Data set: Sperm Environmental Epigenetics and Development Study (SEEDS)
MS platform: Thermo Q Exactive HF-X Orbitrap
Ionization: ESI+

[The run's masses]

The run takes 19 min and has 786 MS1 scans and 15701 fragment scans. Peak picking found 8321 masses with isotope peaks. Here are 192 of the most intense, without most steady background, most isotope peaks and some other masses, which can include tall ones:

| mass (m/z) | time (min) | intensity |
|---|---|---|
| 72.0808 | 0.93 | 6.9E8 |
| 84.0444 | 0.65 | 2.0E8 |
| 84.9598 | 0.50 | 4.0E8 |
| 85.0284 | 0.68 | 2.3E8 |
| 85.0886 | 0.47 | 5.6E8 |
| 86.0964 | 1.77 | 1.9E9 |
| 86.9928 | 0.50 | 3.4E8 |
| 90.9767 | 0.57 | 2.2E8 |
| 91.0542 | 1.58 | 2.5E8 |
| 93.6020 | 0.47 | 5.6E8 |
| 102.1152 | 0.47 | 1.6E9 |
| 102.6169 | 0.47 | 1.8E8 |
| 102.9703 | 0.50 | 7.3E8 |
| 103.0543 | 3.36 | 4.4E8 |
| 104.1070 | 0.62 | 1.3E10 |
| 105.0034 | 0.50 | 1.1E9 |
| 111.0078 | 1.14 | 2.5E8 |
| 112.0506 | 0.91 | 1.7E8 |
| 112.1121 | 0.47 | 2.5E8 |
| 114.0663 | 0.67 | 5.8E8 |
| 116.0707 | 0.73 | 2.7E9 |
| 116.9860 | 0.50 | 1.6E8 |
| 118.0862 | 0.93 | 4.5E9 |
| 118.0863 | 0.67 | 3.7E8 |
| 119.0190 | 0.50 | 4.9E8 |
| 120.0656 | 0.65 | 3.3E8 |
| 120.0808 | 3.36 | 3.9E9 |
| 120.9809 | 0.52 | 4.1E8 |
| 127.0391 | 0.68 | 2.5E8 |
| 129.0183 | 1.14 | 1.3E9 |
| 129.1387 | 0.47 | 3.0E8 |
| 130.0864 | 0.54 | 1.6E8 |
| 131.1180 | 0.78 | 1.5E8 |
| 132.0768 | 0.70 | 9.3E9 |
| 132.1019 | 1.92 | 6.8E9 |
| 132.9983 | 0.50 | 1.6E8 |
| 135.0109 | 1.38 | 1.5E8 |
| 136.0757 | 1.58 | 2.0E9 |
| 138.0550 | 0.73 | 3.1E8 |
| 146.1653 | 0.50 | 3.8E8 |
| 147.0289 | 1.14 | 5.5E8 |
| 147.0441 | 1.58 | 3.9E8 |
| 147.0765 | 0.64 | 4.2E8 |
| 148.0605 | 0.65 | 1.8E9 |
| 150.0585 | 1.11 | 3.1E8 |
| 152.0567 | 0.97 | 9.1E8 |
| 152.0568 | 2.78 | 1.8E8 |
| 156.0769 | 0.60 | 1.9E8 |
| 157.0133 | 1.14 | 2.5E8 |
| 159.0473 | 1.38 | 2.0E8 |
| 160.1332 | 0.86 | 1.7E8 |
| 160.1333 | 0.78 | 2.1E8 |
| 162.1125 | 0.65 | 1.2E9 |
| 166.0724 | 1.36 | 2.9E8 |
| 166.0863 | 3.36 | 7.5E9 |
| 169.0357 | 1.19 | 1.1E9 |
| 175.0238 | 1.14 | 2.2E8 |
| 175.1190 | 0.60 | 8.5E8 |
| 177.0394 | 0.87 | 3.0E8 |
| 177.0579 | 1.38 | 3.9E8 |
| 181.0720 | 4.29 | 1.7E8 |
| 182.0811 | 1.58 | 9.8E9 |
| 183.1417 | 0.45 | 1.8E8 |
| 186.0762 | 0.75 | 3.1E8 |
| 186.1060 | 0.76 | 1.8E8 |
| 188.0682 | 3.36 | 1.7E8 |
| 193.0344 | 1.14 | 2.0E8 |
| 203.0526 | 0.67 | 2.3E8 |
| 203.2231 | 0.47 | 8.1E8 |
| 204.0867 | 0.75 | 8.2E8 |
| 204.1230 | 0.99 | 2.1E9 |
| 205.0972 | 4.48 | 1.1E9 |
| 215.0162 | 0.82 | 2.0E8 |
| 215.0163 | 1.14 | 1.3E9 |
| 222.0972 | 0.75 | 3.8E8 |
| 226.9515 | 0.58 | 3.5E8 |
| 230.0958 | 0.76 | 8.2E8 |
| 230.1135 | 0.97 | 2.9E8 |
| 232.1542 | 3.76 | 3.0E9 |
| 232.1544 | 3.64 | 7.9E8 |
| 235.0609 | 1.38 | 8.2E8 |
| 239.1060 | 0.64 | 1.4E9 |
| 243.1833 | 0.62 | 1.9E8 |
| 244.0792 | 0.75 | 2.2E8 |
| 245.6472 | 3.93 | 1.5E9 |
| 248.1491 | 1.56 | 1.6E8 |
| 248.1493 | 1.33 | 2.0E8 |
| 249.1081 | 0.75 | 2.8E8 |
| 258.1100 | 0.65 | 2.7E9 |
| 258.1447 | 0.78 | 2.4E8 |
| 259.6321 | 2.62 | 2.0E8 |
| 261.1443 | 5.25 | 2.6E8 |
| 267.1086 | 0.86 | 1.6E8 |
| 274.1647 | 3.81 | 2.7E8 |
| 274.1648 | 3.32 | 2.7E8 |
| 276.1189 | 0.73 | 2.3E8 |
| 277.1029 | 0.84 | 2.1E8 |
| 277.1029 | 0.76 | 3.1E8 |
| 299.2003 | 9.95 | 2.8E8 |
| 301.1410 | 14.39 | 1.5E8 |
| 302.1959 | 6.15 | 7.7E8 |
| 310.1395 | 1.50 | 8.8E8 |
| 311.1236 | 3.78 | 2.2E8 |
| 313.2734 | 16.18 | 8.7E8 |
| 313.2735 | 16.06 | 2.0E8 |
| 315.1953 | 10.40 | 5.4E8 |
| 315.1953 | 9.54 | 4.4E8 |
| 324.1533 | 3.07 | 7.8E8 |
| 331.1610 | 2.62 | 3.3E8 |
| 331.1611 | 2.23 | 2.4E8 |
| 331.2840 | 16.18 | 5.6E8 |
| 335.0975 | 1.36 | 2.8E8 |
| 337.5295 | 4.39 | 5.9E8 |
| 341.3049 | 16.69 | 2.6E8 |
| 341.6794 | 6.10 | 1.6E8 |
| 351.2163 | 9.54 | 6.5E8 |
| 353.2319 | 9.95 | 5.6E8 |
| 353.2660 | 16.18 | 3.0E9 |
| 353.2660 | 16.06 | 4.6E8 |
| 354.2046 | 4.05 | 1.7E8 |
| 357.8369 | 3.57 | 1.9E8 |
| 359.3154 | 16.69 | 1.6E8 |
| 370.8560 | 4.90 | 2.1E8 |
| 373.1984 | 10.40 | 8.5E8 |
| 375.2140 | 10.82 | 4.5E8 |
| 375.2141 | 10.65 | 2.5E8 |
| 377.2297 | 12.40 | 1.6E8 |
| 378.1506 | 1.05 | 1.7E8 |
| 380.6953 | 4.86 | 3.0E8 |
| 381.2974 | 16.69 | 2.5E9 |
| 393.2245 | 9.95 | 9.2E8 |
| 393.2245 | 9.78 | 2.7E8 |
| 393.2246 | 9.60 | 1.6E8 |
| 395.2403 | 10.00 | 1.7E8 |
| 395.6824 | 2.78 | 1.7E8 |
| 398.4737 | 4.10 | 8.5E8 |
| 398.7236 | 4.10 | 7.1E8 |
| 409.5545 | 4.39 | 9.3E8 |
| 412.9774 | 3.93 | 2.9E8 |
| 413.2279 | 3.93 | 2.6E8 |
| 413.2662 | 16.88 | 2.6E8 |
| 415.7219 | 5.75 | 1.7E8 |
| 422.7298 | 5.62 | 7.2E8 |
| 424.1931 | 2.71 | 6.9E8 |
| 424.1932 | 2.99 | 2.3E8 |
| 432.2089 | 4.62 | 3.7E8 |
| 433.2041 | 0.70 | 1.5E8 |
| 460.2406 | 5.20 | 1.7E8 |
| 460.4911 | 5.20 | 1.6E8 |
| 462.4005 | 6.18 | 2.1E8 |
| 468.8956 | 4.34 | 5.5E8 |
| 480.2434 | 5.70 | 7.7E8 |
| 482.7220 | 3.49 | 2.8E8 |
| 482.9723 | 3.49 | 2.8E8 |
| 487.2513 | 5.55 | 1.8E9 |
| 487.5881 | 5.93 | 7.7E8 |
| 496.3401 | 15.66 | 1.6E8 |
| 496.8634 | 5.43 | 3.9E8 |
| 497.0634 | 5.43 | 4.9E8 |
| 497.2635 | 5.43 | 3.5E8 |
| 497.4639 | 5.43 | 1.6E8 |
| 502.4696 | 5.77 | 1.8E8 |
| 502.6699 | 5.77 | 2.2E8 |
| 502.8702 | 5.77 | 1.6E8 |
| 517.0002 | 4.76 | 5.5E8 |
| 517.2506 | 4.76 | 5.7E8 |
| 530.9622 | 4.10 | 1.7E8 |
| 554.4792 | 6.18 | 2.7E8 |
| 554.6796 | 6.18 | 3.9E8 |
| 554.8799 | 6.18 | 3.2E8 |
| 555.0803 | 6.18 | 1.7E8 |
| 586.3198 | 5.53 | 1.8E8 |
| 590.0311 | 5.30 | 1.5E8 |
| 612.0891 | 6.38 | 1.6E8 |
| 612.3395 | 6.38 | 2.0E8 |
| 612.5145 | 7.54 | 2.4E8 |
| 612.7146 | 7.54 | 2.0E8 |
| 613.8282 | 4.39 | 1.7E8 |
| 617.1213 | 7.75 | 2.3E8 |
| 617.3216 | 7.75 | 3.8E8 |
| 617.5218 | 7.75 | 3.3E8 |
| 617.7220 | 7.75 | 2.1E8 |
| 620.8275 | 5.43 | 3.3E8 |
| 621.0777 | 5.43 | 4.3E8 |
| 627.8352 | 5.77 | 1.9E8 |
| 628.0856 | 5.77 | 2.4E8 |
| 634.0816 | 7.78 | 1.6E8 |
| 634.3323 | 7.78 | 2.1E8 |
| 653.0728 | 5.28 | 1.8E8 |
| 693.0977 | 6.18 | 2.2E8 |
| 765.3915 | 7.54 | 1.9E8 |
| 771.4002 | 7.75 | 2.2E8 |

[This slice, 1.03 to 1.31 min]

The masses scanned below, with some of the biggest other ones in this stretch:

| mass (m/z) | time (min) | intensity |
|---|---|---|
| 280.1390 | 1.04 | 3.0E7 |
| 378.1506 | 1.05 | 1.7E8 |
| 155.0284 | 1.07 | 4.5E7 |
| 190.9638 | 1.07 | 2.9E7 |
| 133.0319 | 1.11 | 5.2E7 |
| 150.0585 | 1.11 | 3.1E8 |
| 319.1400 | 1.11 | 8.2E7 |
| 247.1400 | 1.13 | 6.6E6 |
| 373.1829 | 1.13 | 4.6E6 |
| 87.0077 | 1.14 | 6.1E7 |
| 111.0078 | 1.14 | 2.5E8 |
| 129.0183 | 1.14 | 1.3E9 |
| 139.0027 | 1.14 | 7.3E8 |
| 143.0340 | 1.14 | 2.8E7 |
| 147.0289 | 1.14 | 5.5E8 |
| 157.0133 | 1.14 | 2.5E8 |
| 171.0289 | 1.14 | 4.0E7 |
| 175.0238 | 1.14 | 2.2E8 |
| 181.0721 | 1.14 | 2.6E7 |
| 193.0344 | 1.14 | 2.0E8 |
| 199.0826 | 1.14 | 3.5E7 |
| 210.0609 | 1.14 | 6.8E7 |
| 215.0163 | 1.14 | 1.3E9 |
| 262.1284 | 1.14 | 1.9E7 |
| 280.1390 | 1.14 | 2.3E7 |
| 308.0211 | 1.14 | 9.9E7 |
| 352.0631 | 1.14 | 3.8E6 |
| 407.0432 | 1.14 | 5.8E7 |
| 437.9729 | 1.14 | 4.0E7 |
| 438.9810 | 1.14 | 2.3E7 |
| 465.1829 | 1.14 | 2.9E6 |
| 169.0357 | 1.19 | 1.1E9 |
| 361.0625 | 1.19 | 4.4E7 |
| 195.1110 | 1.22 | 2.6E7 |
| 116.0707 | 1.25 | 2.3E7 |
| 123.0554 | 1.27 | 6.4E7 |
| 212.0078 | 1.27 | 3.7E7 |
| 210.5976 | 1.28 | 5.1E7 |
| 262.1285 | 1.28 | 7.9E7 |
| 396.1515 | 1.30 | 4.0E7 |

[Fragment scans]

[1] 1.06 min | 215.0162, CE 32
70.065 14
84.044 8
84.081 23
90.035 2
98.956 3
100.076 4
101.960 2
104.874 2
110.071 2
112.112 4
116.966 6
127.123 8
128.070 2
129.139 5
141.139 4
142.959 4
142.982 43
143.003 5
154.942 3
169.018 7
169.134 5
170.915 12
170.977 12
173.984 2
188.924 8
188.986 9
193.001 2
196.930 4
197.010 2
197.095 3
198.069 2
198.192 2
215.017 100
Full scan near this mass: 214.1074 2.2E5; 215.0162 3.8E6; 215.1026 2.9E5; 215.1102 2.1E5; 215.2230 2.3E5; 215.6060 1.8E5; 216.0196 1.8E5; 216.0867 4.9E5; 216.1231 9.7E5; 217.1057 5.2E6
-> Not annotated.

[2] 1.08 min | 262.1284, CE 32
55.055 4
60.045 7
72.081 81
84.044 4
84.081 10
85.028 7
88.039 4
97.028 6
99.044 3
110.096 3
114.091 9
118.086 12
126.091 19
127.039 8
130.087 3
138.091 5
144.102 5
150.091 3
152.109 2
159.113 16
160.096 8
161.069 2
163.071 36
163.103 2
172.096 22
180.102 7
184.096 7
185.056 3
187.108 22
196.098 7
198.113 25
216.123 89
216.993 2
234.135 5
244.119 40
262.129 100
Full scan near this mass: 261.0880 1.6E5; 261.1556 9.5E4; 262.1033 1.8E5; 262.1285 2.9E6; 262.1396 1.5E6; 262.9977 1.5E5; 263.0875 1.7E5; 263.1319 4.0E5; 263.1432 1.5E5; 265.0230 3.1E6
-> The ion is C11H20NO6+. (p = 1.00).
Peak assignments: 262.129 = precursor; 244.119 = C11H18NO5+ (H2O lost); 234.135 = C10H20NO5+ (CO lost); 216.123 = C10H18NO4+ (CH2O2 lost); 198.113 = C10H16NO3+ (CH2O2 + H2O lost); 184.096 = C9H14NO3+ (C2H6O3 lost); 180.102 = C10H14NO2+; 172.096 = C8H14NO3+ (C3H6O3 lost); 160.096 = C7H14NO3+; 144.102 = C7H14NO2+; 138.091 = C8H12NO+; 127.039 = C6H7O3+; 126.091 = C7H12NO+; 118.086 = C5H12NO2+; 114.091 = C6H12NO+; 97.028 = C5H5O2+; 88.039 = C3H6NO2+; 85.028 = C4H5O2+; 84.081 = C5H10N+; 84.044 = C4H6NO+; 72.081 = C4H10N+; 60.045 = C2H6NO+; 55.055 = C4H7+

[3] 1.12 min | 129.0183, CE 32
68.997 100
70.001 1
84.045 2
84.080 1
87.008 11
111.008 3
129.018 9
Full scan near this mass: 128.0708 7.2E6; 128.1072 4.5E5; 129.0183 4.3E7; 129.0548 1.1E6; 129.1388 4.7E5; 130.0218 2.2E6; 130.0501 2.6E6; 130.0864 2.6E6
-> The ion is C5H5O4+. May be an in-source fragment. (p = 0.99).
Peak assignments: 129.018 = precursor; 87.008 = C3H3O3+ (C2H2O lost); 68.997 = C3HO2+ (C2H4O2 lost)

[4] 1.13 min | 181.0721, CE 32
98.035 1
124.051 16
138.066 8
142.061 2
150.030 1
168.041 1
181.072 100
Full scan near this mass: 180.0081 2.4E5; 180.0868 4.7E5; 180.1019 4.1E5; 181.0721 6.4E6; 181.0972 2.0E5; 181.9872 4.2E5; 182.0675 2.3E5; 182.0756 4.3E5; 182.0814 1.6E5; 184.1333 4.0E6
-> The ion is C7H9N4O2+. (p = 1.00). Likely class: Imidazopyrimidines.
Peak assignments: 181.072 = precursor; 150.030 = C6H4N3O2+ (CH5N lost); 142.061 = C5H8N3O2+ (C2HN lost); 138.066 = C6H8N3O+ (HNCO lost); 124.051 = C5H6N3O+ (C2H3NO lost)

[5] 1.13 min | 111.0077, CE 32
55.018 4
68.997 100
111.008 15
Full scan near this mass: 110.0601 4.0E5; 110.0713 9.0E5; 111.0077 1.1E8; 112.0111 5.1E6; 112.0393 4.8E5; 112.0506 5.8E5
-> The ion is C5H3O3+. (p = 0.96).
Peak assignments: 111.008 = precursor; 68.997 = C3HO2+ (C2H2O lost); 55.018 = C3H3O+ (C2O2 lost)

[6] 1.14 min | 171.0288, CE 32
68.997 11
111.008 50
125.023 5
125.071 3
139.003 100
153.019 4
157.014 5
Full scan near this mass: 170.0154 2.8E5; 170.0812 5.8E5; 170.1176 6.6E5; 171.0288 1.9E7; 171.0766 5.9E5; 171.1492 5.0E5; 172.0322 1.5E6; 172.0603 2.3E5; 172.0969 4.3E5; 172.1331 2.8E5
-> The ion is C7H7O5+. (p = 1.00).
Peak assignments: 157.014 = C6H5O5+ (CH2 lost); 125.023 = C6H5O3+ (CH2O2 lost); 111.008 = C5H3O3+ (C2H4O2 lost); 68.997 = C3HO2+

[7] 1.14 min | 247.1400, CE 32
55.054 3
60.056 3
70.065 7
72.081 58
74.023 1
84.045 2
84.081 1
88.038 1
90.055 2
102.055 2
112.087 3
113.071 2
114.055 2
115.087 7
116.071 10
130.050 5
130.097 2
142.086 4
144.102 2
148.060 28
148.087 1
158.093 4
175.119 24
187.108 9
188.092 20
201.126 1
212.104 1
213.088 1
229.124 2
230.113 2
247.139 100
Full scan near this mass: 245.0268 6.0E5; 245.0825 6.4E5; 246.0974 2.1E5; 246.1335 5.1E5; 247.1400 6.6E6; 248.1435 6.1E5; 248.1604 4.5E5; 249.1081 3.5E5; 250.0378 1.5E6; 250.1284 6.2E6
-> Ion C9H19N4O4+, likely [M+H]+ of C9H18N4O4; structure open. (p = 0.78). Likely class: Carboxylic acids and derivatives.
Chance of each structure for C9H18N4O4 [M+H]+: CC(O)C(=O)NC(CCCNC(=N)N)C(=O)O (in silico): 0.13; not listed: 0.87
Peak assignments: 247.139 = precursor; 230.113 = C9H16N3O4+ (NH3 lost); 188.092 = C8H14NO4+ (CH5N3 lost); 187.108 = C8H15N2O3+ (CH4N2O lost); 175.119 = C6H15N4O2+ (C3H4O2 lost); 158.093 = C6H12N3O2+ (C3H7NO2 lost); 148.060 = C5H10NO4+ (C4H9N3 lost); 144.102 = C7H14NO2+; 142.086 = C7H12NO2+; 130.050 = C5H8NO3+; 116.071 = C5H10NO2+; 115.087 = C5H11N2O+; 112.087 = C5H10N3+; 72.081 = C4H10N+; 70.065 = C4H8N+; 55.054 = C4H7+

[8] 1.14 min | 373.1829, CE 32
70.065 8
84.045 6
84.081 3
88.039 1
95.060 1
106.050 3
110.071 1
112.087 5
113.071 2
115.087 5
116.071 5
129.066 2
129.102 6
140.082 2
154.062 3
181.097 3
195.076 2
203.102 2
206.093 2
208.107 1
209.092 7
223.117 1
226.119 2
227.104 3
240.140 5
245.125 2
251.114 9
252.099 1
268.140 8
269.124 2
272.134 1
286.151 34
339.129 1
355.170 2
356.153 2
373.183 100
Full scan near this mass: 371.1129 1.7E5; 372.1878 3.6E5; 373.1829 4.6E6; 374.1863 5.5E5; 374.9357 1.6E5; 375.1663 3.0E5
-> Ion C14H25N6O6+, likely [M+H]+ of C14H24N6O6; structure open. (p = 0.99).
Peak assignments: 373.183 = precursor; 286.151 = C11H20N5O4+ (C3H5NO2 lost); 269.124 = C11H17N4O4+; 268.140 = C11H18N5O3+; 251.114 = C11H15N4O3+; 245.125 = C9H17N4O4+; 226.119 = C10H16N3O3+; 223.117 = C9H19O6+; 209.092 = C10H13N2O3+; 206.093 = C10H12N3O2+; 203.102 = C8H15N2O4+; 195.076 = C9H11N2O3+; 181.097 = C9H13N2O2+; 154.062 = C6H8N3O2+; 140.082 = C6H10N3O+; 129.102 = C6H13N2O+; 129.066 = C5H9N2O2+; 116.071 = C5H10NO2+; 115.087 = C5H11N2O+; 113.071 = C5H9N2O+; 112.087 = C5H10N3+; 106.050 = C3H8NO3+; 95.060 = C5H7N2+; 84.081 = C5H10N+; 84.045 = C4H6NO+; 70.065 = C4H8N+

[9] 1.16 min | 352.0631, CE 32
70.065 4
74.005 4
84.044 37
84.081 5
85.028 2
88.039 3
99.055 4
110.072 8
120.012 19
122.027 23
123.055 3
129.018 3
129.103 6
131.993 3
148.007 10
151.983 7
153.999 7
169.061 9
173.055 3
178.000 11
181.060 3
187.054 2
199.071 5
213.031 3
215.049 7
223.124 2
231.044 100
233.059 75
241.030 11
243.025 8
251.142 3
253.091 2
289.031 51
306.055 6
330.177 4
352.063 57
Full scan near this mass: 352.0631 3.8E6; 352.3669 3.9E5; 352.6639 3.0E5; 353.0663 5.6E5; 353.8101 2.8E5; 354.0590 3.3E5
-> Ion C11H18N3O6S2+, likely [M+H]+ of C11H17N3O6S2; structure open. (p = 0.86).
Peak assignments: 352.063 = precursor; 289.031 = C10H13N2O4S2+ (CH5NO2 lost); 233.059 = C8H13N2O4S+; 231.044 = C8H11N2O4S+; 215.049 = C8H11N2O3S+; 199.071 = C8H11N2O4+; 178.000 = C5H8NO2S2+; 169.061 = C7H9N2O3+; 153.999 = C3H8NO2S2+; 151.983 = C3H6NO2S2+; 148.007 = C4H6NO3S+; 129.103 = C6H13N2O+; 122.027 = C3H8NO2S+; 120.012 = C3H6NO2S+; 110.072 = C5H8N3+; 84.081 = C5H10N+; 84.044 = C4H6NO+; 74.005 = C2H4NS+

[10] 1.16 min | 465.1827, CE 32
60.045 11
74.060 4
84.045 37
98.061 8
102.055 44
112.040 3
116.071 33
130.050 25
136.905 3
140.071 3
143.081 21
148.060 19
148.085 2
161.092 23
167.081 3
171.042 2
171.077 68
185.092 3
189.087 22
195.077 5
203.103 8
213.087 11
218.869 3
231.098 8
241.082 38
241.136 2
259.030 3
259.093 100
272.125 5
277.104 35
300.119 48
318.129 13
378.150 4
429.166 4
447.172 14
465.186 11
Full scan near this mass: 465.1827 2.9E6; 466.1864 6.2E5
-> Ion C17H29N4O11+, likely [M+H]+ of C17H28N4O11; structure open. (p = 1.00). Likely class: Polypeptides.
Chance of each structure for C17H28N4O11 [M+H]+: CC(O)C(NC(=O)C(N)CO)C(=O)NC(CCC(=O)O)C(=O)NC(CCC(=O)O)C(=O)O (in silico): 0.18; not listed: 0.82
Peak assignments: 465.186 = precursor; 447.172 = C17H27N4O10+ (H2O lost); 318.129 = C12H20N3O7+; 300.119 = C12H18N3O6+; 277.104 = C10H17N2O7+; 272.125 = C11H18N3O5+; 259.093 = C10H15N2O6+; 241.082 = C10H13N2O5+; 231.098 = C9H15N2O5+; 213.087 = C9H13N2O4+; 203.103 = C8H15N2O4+; 195.077 = C9H11N2O3+; 189.087 = C7H13N2O4+; 171.077 = C7H11N2O3+; 161.092 = C6H13N2O3+; 148.060 = C5H10NO4+; 143.081 = C6H11N2O2+; 130.050 = C5H8NO3+; 116.071 = C5H10NO2+; 102.055 = C4H8NO2+; 98.061 = C5H8NO+; 84.045 = C4H6NO+; 60.045 = C2H6NO+

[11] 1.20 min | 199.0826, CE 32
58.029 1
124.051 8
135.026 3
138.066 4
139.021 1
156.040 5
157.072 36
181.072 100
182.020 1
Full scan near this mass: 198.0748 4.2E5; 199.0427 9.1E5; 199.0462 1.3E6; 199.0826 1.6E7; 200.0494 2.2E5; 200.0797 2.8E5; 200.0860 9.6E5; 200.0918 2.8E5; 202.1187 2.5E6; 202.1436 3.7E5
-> Ion C7H11N4O3+, likely [M+H]+ of C7H10N4O3; structure open. (p = 1.00). Likely class: Organonitrogen compounds.
Peak assignments: 181.072 = C7H9N4O2+ (H2O lost); 157.072 = C5H9N4O2+ (C2H2O lost); 156.040 = C5H6N3O3+ (C2H5N lost); 124.051 = C5H6N3O+ (C2H5NO2 lost)

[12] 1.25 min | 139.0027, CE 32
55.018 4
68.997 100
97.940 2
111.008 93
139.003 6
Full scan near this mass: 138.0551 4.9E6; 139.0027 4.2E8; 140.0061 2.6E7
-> The ion is C6H3O4+. (p = 1.00).
Chance of each structure for C6H4O5 [M+H-H2O]+: 2-hydroxy-6-oxopyran-4-carboxylic acid, O=C(O)c1cc(O)oc(=O)c1: 0.05; 4-hydroxy-6-oxopyran-3-carboxylic acid, O=C(O)c1coc(=O)cc1O: 0.05; 4-hydroxy-6-oxopyran-2-carboxylic acid, O=C(O)c1cc(O)cc(=O)o1: 0.04; not listed: 0.86
Peak assignments: 139.003 = precursor; 111.008 = C5H3O3+ (CO lost); 68.997 = C3HO2+ (C3H2O2 lost); 55.018 = C3H3O+ (C3O3 lost)

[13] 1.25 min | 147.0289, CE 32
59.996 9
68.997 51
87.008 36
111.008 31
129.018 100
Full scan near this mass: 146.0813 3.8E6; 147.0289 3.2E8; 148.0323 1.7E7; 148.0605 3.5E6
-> The ion is C5H7O5+. May be an in-source fragment. (p = 1.00).
Peak assignments: 129.018 = C5H5O4+ (H2O lost); 111.008 = C5H3O3+ (2 H2O lost); 87.008 = C3H3O3+ (C2H4O2 lost); 68.997 = C3HO2+ (C2H6O3 lost)

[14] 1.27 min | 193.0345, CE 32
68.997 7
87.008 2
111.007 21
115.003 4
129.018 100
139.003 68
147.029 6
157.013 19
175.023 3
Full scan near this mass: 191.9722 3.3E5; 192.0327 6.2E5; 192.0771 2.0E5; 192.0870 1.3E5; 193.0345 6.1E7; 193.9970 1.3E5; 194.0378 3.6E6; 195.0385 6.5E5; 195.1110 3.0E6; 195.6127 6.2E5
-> Level 2: Citric acid | C6H8O7 | [M+H]+ | O=C(O)CC(O)(CC(=O)O)C(=O)O.
Peak assignments: 157.013 = C6H5O5+ (2 H2O lost); 147.029 = C5H7O5+ (CH2O2 lost); 129.018 = C5H5O4+ (CH2O2 + H2O lost); 115.003 = C4H3O4+ (C2H6O3 lost); 111.007 = C5H3O3+; 87.008 = C3H3O3+; 68.997 = C3HO2+

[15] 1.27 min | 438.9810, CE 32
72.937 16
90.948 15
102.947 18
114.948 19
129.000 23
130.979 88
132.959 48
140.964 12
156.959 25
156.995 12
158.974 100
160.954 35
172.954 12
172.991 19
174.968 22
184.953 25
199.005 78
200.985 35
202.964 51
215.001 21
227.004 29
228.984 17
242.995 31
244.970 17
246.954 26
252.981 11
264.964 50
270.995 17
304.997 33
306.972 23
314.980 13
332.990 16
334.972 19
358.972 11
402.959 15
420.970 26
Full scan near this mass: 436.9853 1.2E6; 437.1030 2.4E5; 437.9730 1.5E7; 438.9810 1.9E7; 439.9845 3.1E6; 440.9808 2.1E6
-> Likely inorganic or metal-containing ion. (p = 0.80)

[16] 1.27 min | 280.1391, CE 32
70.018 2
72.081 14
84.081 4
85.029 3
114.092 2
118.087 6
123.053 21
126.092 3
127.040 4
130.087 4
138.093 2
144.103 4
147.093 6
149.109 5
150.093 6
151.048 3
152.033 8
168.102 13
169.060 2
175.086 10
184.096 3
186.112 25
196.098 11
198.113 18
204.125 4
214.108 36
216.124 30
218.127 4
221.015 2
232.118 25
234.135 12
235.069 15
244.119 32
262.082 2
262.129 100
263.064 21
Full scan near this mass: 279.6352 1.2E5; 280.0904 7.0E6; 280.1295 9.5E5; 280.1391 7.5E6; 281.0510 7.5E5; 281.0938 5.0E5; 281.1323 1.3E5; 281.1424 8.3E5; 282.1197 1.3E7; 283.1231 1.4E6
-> [M+H]+ of C11H21NO7; a weak lead is CC(C)C(NC(C=O)C(O)C(O)C(O)CO)C(=O)O or something close to it. (p = 0.66) Likely class: Carboxylic acids and derivatives. The spectrum may be mixed.
Chance of each structure for C11H21NO7 [M+H]+: CC(C)C(NC(C=O)C(O)C(O)C(O)CO)C(=O)O: 0.20; CC(C)C(NCC(=O)C(O)C(O)C(O)CO)C(=O)O: 0.05; N-(1-Deoxy-1-fructosyl)valine, CC(C)C(NCC1(O)OC(CO)C(O)C1O)C(=O)O: 0.03; not listed: 0.72
Peak assignments: 262.129 = C11H20NO6+ (H2O lost); 244.119 = C11H18NO5+ (2 H2O lost); 232.118 = C10H18NO5+ (CH4O2 lost); 216.124 = C10H18NO4+ (CH2O2 + H2O lost); 214.108 = C10H16NO4+; 198.113 = C10H16NO3+; 186.112 = C9H16NO3+ (C2H6O4 lost); 168.102 = C9H14NO2+; 144.103 = C7H14NO2+; 127.040 = C6H7O3+; 118.087 = C5H12NO2+; 72.081 = C4H10N+

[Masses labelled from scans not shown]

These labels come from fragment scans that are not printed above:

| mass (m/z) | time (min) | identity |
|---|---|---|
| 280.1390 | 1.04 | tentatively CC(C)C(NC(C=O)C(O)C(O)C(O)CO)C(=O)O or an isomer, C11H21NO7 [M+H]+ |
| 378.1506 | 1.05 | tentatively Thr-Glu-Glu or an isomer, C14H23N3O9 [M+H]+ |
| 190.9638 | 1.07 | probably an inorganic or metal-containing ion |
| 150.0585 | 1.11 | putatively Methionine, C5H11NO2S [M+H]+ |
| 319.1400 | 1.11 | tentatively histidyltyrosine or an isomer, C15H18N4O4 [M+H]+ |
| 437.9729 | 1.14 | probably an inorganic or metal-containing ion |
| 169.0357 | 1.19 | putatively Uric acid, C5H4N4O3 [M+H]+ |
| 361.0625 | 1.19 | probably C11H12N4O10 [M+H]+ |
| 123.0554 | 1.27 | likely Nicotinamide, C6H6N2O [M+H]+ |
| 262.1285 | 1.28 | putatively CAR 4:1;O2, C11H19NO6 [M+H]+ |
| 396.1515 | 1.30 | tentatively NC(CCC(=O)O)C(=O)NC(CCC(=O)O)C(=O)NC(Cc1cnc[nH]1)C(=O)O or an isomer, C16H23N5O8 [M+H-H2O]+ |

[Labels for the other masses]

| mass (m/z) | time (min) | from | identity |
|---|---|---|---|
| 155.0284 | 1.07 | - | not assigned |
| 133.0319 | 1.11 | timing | probably [M+H-NH3]+ of the molecule that gives 150.0585 (putatively Methionine) |
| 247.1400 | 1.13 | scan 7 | probably C9H18N4O4 [M+H]+ |
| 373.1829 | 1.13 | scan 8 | probably C14H24N6O6 [M+H]+ |
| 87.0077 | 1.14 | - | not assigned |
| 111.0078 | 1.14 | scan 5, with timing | C5H3O3+, probably an in-source fragment of the molecule that gives 193.0344 (putatively Citric acid) |
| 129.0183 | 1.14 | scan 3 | C5H5O4+ |
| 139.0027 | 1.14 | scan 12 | C6H3O4+ |
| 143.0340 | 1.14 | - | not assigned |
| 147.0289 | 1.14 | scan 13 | C5H7O5+ |
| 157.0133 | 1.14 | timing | probably [M+H-2H2O]+ of the molecule that gives 193.0344 (putatively Citric acid) |
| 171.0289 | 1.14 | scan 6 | C7H7O5+ |
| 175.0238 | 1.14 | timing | probably [M+H-H2O]+ of the molecule that gives 193.0344 (putatively Citric acid) |
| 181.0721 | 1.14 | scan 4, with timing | probably [M+H-H2O]+ of the molecule that gives 199.0826 (C7H10N4O3) |
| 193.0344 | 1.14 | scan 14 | putatively Citric acid, C6H8O7 [M+H]+ |
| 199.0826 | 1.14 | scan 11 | probably C7H10N4O3 [M+H]+ |
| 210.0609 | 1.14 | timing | probably [M+NH4]+ of the molecule that gives 193.0344 (putatively Citric acid) |
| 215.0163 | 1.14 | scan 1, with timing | probably [M+Na]+ of the molecule that gives 193.0344 (putatively Citric acid) |
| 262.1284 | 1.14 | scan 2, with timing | probably [M+H-H2O]+ of the molecule that gives 280.1390 (tentatively CC(C)C(NC(C=O)C(O)C(O)C(O)CO)C(=O)O or an isomer) |
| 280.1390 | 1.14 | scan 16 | tentatively CC(C)C(NC(C=O)C(O)C(O)C(O)CO)C(=O)O or an isomer, C11H21NO7 [M+H]+ (the spectrum may be mixed) |
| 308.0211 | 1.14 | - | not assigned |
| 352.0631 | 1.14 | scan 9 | probably C11H17N3O6S2 [M+H]+ |
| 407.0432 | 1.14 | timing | probably [2M+Na]+ of the molecule that gives 193.0344 (putatively Citric acid) |
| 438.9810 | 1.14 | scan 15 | probably an inorganic or metal-containing ion |
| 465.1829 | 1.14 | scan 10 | probably C17H28N4O11 [M+H]+ |
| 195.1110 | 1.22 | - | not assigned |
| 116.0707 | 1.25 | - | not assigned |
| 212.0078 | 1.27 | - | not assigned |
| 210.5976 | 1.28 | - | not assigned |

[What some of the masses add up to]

- At 1.11 min, 2 masses probably come from one molecule, putatively Methionine (C5H11NO2S): 150.0585 [M+H]+ and 133.0319 [M+H-NH3]+.
- At 1.14 min, 7 masses probably come from one molecule, putatively Citric acid (C6H8O7): 193.0344 [M+H]+, 215.0163 [M+Na]+, 210.0609 [M+NH4]+, 175.0238 [M+H-H2O]+, 157.0133 [M+H-2H2O]+, 407.0432 [2M+Na]+ and 111.0078 fragment.
- At 1.14 min, 2 masses probably come from one molecule, tentatively CC(C)C(NC(C=O)C(O)C(O)C(O)CO)C(=O)O or an isomer (C11H21NO7): 280.1390 [M+H]+ and 262.1284 [M+H-H2O]+.
- At 1.14 min, 2 masses probably come from one molecule, C7H10N4O3: 199.0826 [M+H]+ and 181.0721 [M+H-H2O]+.